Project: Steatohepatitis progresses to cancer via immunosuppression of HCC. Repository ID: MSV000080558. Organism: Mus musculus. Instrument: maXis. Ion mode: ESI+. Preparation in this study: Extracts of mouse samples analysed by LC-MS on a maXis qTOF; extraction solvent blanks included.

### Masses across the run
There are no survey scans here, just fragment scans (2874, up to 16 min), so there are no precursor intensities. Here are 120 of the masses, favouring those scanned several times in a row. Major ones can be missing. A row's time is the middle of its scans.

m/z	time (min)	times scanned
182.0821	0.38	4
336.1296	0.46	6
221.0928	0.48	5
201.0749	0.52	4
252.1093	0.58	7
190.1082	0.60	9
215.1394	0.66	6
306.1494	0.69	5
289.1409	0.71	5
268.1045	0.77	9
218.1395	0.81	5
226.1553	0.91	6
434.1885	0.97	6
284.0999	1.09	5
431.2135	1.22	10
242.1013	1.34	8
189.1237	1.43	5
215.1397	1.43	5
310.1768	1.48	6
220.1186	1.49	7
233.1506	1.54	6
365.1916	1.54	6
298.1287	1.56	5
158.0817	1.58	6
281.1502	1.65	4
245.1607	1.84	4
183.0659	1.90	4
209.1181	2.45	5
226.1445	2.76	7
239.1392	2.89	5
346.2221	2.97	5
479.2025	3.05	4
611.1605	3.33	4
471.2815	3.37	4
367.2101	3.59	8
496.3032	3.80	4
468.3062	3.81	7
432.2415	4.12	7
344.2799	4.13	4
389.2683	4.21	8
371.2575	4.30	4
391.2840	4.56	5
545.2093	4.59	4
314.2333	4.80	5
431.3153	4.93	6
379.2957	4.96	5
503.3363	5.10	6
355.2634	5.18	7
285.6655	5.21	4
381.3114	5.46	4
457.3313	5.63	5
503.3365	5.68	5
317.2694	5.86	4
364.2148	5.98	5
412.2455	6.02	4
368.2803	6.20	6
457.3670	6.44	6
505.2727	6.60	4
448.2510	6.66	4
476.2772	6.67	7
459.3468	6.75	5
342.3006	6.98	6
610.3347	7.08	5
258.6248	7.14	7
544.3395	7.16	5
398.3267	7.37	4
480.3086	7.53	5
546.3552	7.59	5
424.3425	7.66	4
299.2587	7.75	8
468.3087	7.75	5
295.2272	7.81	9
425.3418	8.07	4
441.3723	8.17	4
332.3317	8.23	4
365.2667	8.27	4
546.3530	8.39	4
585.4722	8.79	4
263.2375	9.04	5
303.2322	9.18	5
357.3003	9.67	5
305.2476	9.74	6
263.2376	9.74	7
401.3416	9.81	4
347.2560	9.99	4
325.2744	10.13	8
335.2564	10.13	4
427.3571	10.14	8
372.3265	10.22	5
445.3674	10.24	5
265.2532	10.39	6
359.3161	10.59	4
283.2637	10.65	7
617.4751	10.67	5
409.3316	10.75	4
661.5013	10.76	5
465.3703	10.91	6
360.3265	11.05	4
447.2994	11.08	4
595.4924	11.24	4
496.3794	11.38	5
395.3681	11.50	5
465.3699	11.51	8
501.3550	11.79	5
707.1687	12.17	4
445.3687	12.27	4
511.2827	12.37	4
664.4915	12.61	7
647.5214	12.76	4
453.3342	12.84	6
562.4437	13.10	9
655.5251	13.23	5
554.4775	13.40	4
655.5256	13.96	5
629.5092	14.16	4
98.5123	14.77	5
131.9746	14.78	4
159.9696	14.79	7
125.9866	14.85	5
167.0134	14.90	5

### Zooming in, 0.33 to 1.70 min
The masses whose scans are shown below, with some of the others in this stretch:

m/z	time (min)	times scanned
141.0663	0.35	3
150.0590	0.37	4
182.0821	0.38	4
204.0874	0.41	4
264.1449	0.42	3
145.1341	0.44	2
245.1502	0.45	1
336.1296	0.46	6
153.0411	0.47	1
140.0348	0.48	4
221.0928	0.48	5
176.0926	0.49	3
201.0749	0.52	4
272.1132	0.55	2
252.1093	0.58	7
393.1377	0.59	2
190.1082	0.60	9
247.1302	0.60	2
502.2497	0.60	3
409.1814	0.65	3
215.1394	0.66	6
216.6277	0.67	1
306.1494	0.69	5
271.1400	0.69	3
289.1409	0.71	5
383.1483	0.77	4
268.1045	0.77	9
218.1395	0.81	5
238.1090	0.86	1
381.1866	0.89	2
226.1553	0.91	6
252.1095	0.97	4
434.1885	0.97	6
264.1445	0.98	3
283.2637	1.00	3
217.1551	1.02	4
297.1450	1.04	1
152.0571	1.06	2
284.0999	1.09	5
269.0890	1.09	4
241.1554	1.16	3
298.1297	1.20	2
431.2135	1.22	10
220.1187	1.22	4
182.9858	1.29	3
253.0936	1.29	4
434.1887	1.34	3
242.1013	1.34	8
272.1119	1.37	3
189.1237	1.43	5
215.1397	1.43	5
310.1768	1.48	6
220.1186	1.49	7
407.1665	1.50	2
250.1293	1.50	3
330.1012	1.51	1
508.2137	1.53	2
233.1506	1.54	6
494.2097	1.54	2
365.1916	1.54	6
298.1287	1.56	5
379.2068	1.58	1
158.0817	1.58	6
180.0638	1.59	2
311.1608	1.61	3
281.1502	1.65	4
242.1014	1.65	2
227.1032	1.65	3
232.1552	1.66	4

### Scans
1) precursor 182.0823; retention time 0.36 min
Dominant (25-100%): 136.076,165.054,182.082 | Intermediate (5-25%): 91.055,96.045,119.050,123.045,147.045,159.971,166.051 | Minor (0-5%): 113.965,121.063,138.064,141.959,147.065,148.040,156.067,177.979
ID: Level 3: C9H11NO3 | [M+H]+ | Tyrosine or isomer | NC(Cc1ccc(O)cc1)C(=O)O. Belongs to Organic acids and derivatives / Carboxylic acids and derivatives.
Peaks:
  91.055 C7H7+ loss of C2H5NO3
  119.050 C8H7O+ loss of CH5NO2
  123.045 C7H7O2+ loss of C2H5NO
  136.076 C8H10NO+ loss of CH2O2
  147.045 C9H7O2+ loss of H2O + NH3
  165.054 C9H9O3+ loss of NH3
  182.082 C9H12NO3+ (precursor)

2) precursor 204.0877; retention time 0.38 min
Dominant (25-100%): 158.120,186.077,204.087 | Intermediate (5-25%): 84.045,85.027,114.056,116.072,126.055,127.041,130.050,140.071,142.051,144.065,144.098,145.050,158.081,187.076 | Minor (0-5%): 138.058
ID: The ion is C8H14NO5+. Estimated probability 0.98.
Peaks:
  84.045 C4H6NO+ loss of C4H8O4
  114.056 C5H8NO2+ loss of C3H6O3
  126.055 C6H8NO2+ loss of C2H6O3
  130.050 C5H8NO3+ loss of C3H6O2
  140.071 C7H10NO2+ loss of CH2O2 + H2O
  142.051 C6H8NO3+ loss of C2H6O2
  144.065 C6H10NO3+ loss of C2H4O2
  145.050 C6H9O4+ loss of C2H5NO
  158.081 C7H12NO3+ loss of CH2O2
  186.077 C8H12NO4+ loss of H2O
  204.087 C8H14NO5+ (precursor)

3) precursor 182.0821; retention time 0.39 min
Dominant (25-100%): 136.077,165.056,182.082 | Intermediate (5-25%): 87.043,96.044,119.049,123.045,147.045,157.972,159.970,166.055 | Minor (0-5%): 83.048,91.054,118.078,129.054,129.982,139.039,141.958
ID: C9H11NO3, [M+H]+: Tyrosine or an isomer (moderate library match). NC(Cc1ccc(O)cc1)C(=O)O. (Carboxylic acids and derivatives).
Peaks:
  91.054 C7H7+ loss of C2H5NO3
  119.049 C8H7O+ loss of CH5NO2
  123.045 C7H7O2+ loss of C2H5NO
  136.077 C8H10NO+ loss of CH2O2
  147.045 C9H7O2+ loss of H2O + NH3
  165.056 C9H9O3+ loss of NH3
  182.082 C9H12NO3+ (precursor)

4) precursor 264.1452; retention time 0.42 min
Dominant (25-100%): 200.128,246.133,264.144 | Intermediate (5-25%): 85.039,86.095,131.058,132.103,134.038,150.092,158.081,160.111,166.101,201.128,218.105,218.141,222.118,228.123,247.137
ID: Ion C11H22NO6+, likely [M+H]+ of C11H21NO6; structure open. Estimated probability 0.92. Likely class: Carboxylic acids and derivatives.
Ranked candidates for C11H21NO6 [M+H]+:
  CC(C)CC(NCC(=O)C(O)C(O)CO)C(=O)O, p=0.19
  CC(C)CC(NCC1(O)OCC(O)C1O)C(=O)O (in silico), p=0.11
  CCC(C)C(NCC(=O)C(O)C(O)CO)C(=O)O, p=0.04
  other, p=0.66
Peaks:
  132.103 C6H14NO2+ loss of C5H8O4
  150.092 C9H12NO+
  158.081 C7H12NO3+ loss of C4H10O3
  200.128 C10H18NO3+ loss of CH2O2 + H2O
  218.141 C10H20NO4+ loss of CH2O2
  228.123 C11H18NO4+ loss of 2 H2O
  246.133 C11H20NO5+ loss of H2O
  264.144 C11H22NO6+ (precursor)

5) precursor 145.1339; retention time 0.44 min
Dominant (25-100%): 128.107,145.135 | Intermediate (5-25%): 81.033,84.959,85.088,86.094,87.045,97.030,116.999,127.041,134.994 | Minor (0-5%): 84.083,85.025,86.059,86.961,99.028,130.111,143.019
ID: Ion C7H17N2O+, likely [M+H]+ of C7H16N2O; structure open.

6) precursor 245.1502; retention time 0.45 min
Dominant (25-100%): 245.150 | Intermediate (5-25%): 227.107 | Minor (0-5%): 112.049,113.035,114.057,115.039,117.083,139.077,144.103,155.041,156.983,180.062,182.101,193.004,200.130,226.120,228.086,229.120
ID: Neutral losses: CH3NO to 200.130. By mass alone: 144.103 C7H14NO2+, 115.039 C5H7O3+.

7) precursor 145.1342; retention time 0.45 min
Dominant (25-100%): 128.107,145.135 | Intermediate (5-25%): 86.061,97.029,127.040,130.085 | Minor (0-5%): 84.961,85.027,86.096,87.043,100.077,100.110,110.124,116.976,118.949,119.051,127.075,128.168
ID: Ion C7H17N2O+, likely [M+H]+ of C7H16N2O; structure open. Estimated probability 0.93.
Ranked candidates for C7H16N2O [M+H]+:
  4-amino-N-propylbutanamide, CCCNC(=O)CCCN, p=0.12
  N-(3-aminopropyl)butanamide, CCCC(=O)NCCCN (in silico), p=0.04
  N-(4-aminobutyl)propanamide, CCC(=O)NCCCCN (in silico), p=0.03
  other, p=0.81
Peaks:
  86.061 C4H8NO+ loss of C3H9N
  86.096 C5H12N+ loss of C2H5NO
  100.077 C5H10NO+ loss of C2H7N
  128.107 C7H14NO+ loss of NH3
  145.135 C7H17N2O+ (precursor)

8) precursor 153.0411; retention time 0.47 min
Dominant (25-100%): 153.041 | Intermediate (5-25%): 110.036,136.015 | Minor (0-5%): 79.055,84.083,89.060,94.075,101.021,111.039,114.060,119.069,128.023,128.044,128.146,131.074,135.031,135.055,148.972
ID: Ion C5H5N4O2+, likely [M+H]+ of C5H4N4O2; structure open. Estimated probability 0.92.
Ranked candidates for C5H4N4O2 [M+H]+:
  Oxypurinol, O=c1nc2[nH][nH]cc-2c(=O)[nH]1, p=0.39
  6-amino-2,4-dioxopyrimidine-1-carbonitrile, N#Cn1c(N)cc(=O)[nH]c1=O, p=0.06
  other, p=0.55
Peaks:
  110.036 C4H4N3O+ loss of HNCO
  135.031 C5H3N4O+ loss of H2O
  153.041 C5H5N4O2+ (precursor)

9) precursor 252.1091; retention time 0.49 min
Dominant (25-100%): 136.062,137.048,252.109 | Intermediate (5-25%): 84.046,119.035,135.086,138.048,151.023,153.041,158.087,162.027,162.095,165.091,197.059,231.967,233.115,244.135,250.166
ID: Ion C10H14N5O3+, likely [M+H]+ of C10H13N5O3; structure open. Estimated probability 0.90.
Ranked candidates for C10H13N5O3 [M+H]+:
  cordycepin, Nc1ncnc2c1ncn2C1OC(CO)CC1O, p=0.12
  5'-deoxyadenosine, CC1OC(n2cnc3c(N)ncnc32)C(O)C1O, p=0.05
  Oxetanocin A, Nc1ncnc2c1ncn2C1OC(CO)C1CO, p=0.03
  other, p=0.80
Peaks:
  119.035 C5H3N4+ loss of C5H11NO3
  136.062 C5H6N5+ loss of C5H8O3
  137.048 C7H7NO2+•
  153.041 C5H5N4O2+ loss of C5H9NO
  252.109 C10H14N5O3+ (precursor)

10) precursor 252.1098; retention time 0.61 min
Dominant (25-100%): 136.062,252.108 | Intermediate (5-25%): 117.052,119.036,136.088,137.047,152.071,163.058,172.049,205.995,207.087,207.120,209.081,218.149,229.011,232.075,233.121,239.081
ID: Ion C10H14N5O3+, likely [M+H]+ of C10H13N5O3; structure open. Estimated probability 0.93. Likely class: Imidazopyrimidines.
Ranked candidates for C10H13N5O3 [M+H]+:
  cordycepin, Nc1ncnc2c1ncn2C1OC(CO)CC1O, p=0.07
  5'-deoxyadenosine, CC1OC(n2cnc3c(N)ncnc32)C(O)C1O, p=0.04
  Oxetanocin A, Nc1ncnc2c1ncn2C1OC(CO)C1CO, p=0.03
  other, p=0.86
Peaks:
  136.062 C5H6N5+ loss of C5H8O3
  136.088 C7H10N3+ loss of C3H4N2O3
  152.071 C8H10NO2+ loss of C2H4N4O
  252.108 C10H14N5O3+ (precursor)

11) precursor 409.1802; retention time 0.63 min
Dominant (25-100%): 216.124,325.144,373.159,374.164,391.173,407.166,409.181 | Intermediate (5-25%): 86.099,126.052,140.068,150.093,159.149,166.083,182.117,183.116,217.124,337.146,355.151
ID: Neutral losses: 2 H2O to 373.159. By mass alone: 150.093 C9H12NO+.

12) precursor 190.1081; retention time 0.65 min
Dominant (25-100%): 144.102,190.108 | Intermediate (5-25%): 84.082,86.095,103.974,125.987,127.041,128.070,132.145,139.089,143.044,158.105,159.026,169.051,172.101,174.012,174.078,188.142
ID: The ion is C8H16NO4+. Estimated probability 0.99. Likely class: Carboxylic acids and derivatives.
Peaks:
  84.082 C5H10N+ loss of C3H6O4
  144.102 C7H14NO2+ loss of CH2O2
  190.108 C8H16NO4+ (precursor)

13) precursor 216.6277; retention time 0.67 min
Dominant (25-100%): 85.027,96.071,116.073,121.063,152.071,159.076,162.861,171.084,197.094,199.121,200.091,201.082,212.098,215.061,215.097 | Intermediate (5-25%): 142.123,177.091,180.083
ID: Unassigned.

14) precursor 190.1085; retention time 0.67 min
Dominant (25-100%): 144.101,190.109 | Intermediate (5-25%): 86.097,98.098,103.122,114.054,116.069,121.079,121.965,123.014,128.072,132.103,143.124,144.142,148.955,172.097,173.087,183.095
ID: The ion is C8H16NO4+. Estimated probability 0.98. Likely class: Carboxylic acids and derivatives.
Peaks:
  86.097 C5H12N+ loss of C3H4O4
  114.054 C5H8NO2+ loss of C3H8O2
  132.103 C6H14NO2+ loss of C2H2O2
  144.101 C7H14NO2+ loss of CH2O2
  172.097 C8H14NO3+ loss of H2O
  190.109 C8H16NO4+ (precursor)

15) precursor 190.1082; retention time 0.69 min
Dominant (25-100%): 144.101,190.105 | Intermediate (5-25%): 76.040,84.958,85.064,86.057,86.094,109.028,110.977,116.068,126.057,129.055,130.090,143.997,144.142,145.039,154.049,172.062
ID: The ion is C8H16NO4+. Estimated probability 0.98. Likely class: Carboxylic acids and derivatives.
Peaks:
  76.040 C2H6NO2+ loss of C6H10O2
  85.064 C5H9O+ loss of C3H7NO3
  109.028 C6H5O2+
  129.055 C6H9O3+ loss of C2H7NO
  144.101 C7H14NO2+ loss of CH2O2

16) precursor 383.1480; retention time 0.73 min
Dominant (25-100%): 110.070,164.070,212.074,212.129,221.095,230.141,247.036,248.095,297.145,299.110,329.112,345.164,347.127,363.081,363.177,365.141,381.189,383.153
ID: Neutral losses: 2 H2O to 347.127, C6H10O5 to 221.095.

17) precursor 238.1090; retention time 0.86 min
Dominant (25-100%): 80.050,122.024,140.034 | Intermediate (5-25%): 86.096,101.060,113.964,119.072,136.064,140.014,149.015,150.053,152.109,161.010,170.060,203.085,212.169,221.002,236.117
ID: Neutral losses: C3H2O3 to 152.109. By mass alone: 140.034 C6H6NO3+, 101.060 C5H9O2+, 86.096 C5H12N+, 80.050 C5H6N+. Commonly read as 86.096 (leucine or isoleucine immonium), though other structures fit. Ranked ion formulas (unconfirmed): C12H16NO4+ 0.09.

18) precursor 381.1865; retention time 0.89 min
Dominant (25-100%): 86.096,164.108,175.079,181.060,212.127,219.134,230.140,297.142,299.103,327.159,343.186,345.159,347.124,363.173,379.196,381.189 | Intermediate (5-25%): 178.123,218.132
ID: Neutral losses: C6H10O5 to 219.134. By mass alone: 164.108 C10H14NO+.

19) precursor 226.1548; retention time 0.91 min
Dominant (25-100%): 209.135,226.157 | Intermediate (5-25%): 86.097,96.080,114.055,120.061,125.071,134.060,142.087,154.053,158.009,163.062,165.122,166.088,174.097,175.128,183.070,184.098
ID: By mass alone: 166.088 C9H12NO2+, 142.087 C7H12NO2+, 114.055 C5H8NO2+, 96.080 C6H10N+, 86.097 C5H12N+. Commonly read as 86.097 (leucine or isoleucine immonium), though other structures fit.

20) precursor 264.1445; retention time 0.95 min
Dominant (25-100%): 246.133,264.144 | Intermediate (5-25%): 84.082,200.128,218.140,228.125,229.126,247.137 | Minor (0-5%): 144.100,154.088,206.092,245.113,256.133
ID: Ion C11H22NO6+, likely [M+H]+ of C11H21NO6; structure open. Estimated probability 0.95. Likely class: Carboxylic acids and derivatives.
Ranked candidates for C11H21NO6 [M+H]+:
  CC(C)CC(NCC(=O)C(O)C(O)CO)C(=O)O, p=0.19
  CC(C)CC(NCC1(O)OCC(O)C1O)C(=O)O (in silico), p=0.11
  CCC(C)C(NCC(=O)C(O)C(O)CO)C(=O)O, p=0.04
  other, p=0.66
Peaks:
  84.082 C5H10N+ loss of C6H12O6
  200.128 C10H18NO3+ loss of CH2O2 + H2O
  218.140 C10H20NO4+ loss of CH2O2
  228.125 C11H18NO4+ loss of 2 H2O
  246.133 C11H20NO5+ loss of H2O
  264.144 C11H22NO6+ (precursor)

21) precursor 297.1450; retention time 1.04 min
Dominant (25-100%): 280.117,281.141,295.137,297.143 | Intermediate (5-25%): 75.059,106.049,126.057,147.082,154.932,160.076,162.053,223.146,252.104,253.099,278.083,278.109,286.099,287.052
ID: Neutral losses: C2H2O3 to 223.146.

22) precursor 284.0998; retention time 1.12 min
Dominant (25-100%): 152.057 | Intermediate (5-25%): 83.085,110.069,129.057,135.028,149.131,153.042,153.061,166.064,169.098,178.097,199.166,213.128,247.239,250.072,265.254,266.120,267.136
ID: Ion C10H14N5O5+, likely [M+H]+ of C10H13N5O5; structure open. Estimated probability 0.90. Likely class: Purine nucleosides.
Ranked candidates for C10H13N5O5 [M+H]+:
  Guanosine, Nc1nc2c(ncn2C2OC(CO)C(O)C2O)c(=O)[nH]1, p=0.07
  Nc1c2ncn(C3OC(CO)C(O)C3O)c2nc[n+]1[O-], p=0.06
  Crotonoside, Nc1nc(O)nc2c1ncn2C1OC(CO)C(O)C1O, p=0.03
  other, p=0.84
Peaks:
  83.085 C6H11+
  152.057 C5H6N5O+ loss of C5H8O4
  153.042 C5H5N4O2+ loss of C5H9NO3
  169.098 C8H13N2O2+ loss of C2HN3O3
  178.097 C9H12N3O+ loss of CH2N2O4

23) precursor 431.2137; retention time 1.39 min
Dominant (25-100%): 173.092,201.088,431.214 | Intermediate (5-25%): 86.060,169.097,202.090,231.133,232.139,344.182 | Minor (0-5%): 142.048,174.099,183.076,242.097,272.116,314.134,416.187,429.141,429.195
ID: Ion C18H31N4O8+, likely [M+H]+ of C18H30N4O8; structure open. Estimated probability 0.93.
Ranked candidates for C18H30N4O8 [M+H]+:
  CC(C)C(NC(=O)C1CC(O)CN1C(=O)C1CC(O)CN1C(=O)C(N)CO)C(=O)O (in silico), p=0.20
  other, p=0.80
Peaks:
  86.060 C4H8NO+
  169.097 C8H13N2O2+
  173.092 C7H13N2O3+
  183.076 C8H11N2O3+
  201.088 C8H13N2O4+
  231.133 C10H19N2O4+
  314.134 C13H20N3O6+ loss of C5H11NO2
  344.182 C15H26N3O6+ loss of C3H5NO2
  431.214 C18H31N4O8+ (precursor)

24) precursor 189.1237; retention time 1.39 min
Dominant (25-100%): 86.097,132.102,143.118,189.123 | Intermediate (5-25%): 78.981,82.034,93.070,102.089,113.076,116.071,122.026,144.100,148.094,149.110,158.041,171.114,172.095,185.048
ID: Ion C8H17N2O3+, likely [M+H]+ of C8H16N2O3; structure open. Estimated probability 0.96. Likely class: Carboxylic acids and derivatives.
Ranked candidates for C8H16N2O3 [M+H]+:
  Gly-Leu, CC(C)CC(NC(=O)CN)C(=O)O, p=0.35
  Gly-Ile, CCC(C)C(NC(=O)CN)C(=O)O, p=0.17
  other, p=0.48
Peaks:
  86.097 C5H12N+ loss of C3H5NO3
  93.070 C7H9+
  116.071 C5H10NO2+ loss of C3H7NO
  132.102 C6H14NO2+ loss of C2H3NO
  143.118 C7H15N2O+ loss of CH2O2
  189.123 C8H17N2O3+ (precursor)

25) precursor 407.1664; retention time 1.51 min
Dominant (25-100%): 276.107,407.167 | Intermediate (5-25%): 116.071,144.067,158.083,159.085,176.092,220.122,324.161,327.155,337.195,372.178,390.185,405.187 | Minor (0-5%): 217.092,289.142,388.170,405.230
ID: By mass alone: 144.067 C6H10NO3+, 116.071 C5H10NO2+.

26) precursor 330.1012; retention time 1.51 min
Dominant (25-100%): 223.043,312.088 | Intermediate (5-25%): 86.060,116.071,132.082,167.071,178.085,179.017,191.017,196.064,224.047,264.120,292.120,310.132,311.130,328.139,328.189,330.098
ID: By mass alone: 116.071 C5H10NO2+, 86.060 C4H8NO+.

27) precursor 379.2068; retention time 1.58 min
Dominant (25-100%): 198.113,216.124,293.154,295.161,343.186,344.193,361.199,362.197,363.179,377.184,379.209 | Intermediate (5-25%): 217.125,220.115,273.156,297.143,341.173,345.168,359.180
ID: Ion C16H31N2O8+, likely [M+H]+ of C16H30N2O8; structure open. This scan alone may not settle the call. Estimated probability 0.82.
Ranked candidates for C16H30N2O8 [M+H]+:
  CC(C)C(NC(=O)C(NCC(=O)C(O)C(O)C(O)CO)C(C)C)C(=O)O (in silico), p=0.12
  CC(C)C(NC(=O)C(NCC1(O)OCC(O)C(O)C1O)C(C)C)C(=O)O (in silico), p=0.03
  other, p=0.85
Peaks:
  198.113 C10H16NO3+ loss of C6H15NO5
  216.124 C10H18NO4+ loss of C6H13NO4
  343.186 C16H27N2O6+ loss of 2 H2O
  344.193 C16H28N2O6+•
  345.168 C15H25N2O7+
  361.199 C16H29N2O7+ loss of H2O
  363.179 C15H27N2O8+ loss of CH4
  379.209 C16H31N2O8+ (precursor)

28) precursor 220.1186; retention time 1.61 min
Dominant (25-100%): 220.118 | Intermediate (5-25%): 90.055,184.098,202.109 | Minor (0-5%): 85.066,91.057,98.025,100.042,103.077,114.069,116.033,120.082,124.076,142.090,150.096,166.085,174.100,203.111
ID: [M+H]+ of pantothenic acid (C9H17NO5); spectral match. CC(C)(CO)C(O)C(=O)NCCC(=O)O. (Organooxygen compounds).
Peaks:
  85.066 C5H9O+ loss of C4H9NO4
  90.055 C3H8NO2+ loss of C6H10O3
  103.077 C5H11O2+ (*C(O)C(C)(C)CO)
  124.076 C7H10NO+
  184.098 C9H14NO3+ loss of 2 H2O
  220.118 C9H18NO5+ (precursor)

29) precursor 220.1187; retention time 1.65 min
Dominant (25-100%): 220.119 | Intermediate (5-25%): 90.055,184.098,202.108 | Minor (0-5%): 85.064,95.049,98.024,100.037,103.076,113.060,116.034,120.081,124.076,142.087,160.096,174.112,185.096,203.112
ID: Neutral formula C9H17NO5 ([M+H]+); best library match pantothenic acid, SMILES CC(C)(CO)C(O)C(=O)NCCC(=O)O. Belongs to Organooxygen compounds.
Peaks:
  85.064 C5H9O+ loss of C4H9NO4
  90.055 C3H8NO2+ loss of C6H10O3
  95.049 C6H7O+
  98.024 C4H4NO2+
  103.076 C5H11O2+ (*C(O)C(C)(C)CO)
  113.060 C6H9O2+ loss of C3H9NO3
  116.034 C4H6NO3+ (*C(=O)NCCC(=O)O)
  124.076 C7H10NO+
  142.087 C7H12NO2+ loss of C2H6O3
  174.112 C8H16NO3+ loss of CH2O2
  184.098 C9H14NO3+ loss of 2 H2O
  202.108 C9H16NO4+ loss of H2O
  220.119 C9H18NO5+ (precursor)

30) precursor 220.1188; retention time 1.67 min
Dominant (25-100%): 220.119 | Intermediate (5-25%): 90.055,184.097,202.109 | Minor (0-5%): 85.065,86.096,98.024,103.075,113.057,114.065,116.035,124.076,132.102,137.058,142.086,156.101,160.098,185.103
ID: Level 2: pantothenic acid | C9H17NO5 | [M+H]+ | CC(C)(CO)C(O)C(=O)NCCC(=O)O Regioisomers cannot be ruled out by MS2. Belongs to Organic oxygen compounds / Organooxygen compounds.
Peaks:
  85.065 C5H9O+ loss of C4H9NO4
  90.055 C3H8NO2+ loss of C6H10O3
  98.024 C4H4NO2+
  103.075 C5H11O2+ (*C(O)C(C)(C)CO)
  116.035 C4H6NO3+ (*C(=O)NCCC(=O)O)
  124.076 C7H10NO+
  142.086 C7H12NO2+ loss of C2H6O3
  156.101 C8H14NO2+ loss of CH2O2 + H2O
  160.098 C7H14NO3+ (*CNC(=O)C(O)C(C)(C)CO)
  184.097 C9H14NO3+ loss of 2 H2O
  202.109 C9H16NO4+ loss of H2O
  220.119 C9H18NO5+ (precursor)

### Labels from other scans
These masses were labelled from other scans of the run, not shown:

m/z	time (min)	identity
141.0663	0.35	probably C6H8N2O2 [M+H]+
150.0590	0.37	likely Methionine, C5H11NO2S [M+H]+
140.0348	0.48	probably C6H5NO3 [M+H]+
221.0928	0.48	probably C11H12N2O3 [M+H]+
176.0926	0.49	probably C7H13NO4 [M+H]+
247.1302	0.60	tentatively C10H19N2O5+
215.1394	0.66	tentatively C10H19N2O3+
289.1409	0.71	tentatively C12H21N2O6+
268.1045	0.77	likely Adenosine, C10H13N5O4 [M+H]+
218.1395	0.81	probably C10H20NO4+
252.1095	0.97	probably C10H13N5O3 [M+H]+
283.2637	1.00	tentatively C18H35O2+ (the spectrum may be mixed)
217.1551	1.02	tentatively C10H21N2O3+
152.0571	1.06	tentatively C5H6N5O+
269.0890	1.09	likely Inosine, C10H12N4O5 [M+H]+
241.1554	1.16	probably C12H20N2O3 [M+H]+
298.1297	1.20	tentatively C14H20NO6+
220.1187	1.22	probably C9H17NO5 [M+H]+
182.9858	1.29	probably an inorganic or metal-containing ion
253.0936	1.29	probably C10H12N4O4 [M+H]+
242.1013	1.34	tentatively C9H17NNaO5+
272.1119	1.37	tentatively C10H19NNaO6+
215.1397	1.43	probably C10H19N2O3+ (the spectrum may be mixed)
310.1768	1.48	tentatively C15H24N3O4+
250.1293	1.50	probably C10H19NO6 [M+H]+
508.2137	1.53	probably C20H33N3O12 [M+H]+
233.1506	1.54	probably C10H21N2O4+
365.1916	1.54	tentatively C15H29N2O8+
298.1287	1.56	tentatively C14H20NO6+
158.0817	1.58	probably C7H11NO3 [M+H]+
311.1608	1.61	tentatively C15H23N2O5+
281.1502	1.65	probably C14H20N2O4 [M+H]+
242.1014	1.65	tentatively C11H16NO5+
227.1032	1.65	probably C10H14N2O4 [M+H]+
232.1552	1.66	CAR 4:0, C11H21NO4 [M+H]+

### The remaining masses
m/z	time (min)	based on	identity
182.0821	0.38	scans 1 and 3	tentatively Tyrosine or an isomer, C9H11NO3 [M+H]+
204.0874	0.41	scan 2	C8H14NO5+
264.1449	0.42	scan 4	probably C11H21NO6 [M+H]+
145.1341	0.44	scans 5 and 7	probably C7H16N2O [M+H]+
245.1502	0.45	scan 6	unassigned
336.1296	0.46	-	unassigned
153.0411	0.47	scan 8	probably C5H4N4O2 [M+H]+
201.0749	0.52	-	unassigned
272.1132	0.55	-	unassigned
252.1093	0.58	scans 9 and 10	probably C10H13N5O3 [M+H]+
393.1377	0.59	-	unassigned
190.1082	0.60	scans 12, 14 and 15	C8H16NO4+
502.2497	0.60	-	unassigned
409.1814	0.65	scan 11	unassigned
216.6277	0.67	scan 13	unassigned
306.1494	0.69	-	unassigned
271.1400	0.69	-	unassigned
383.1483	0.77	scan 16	unassigned
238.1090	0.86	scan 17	unassigned
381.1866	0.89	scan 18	unassigned
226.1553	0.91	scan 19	unassigned
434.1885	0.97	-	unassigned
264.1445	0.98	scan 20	probably C11H21NO6 [M+H]+
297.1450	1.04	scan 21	unassigned
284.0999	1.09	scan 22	probably C10H13N5O5 [M+H]+
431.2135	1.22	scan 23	probably C18H30N4O8 [M+H]+
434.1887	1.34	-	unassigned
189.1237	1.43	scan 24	probably C8H16N2O3 [M+H]+
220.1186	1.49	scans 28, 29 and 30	putatively pantothenic acid, C9H17NO5 [M+H]+
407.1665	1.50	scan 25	unassigned
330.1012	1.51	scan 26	unassigned
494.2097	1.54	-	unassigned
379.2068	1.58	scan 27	probably C16H30N2O8 [M+H]+
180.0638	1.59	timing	probably [M+Na]+ of the molecule that gives 158.0817 (C7H11NO3)

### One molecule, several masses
- At 1.58 min, 2 masses probably come from one molecule, C7H11NO3: 158.0817 [M+H]+ and 180.0638 [M+Na]+.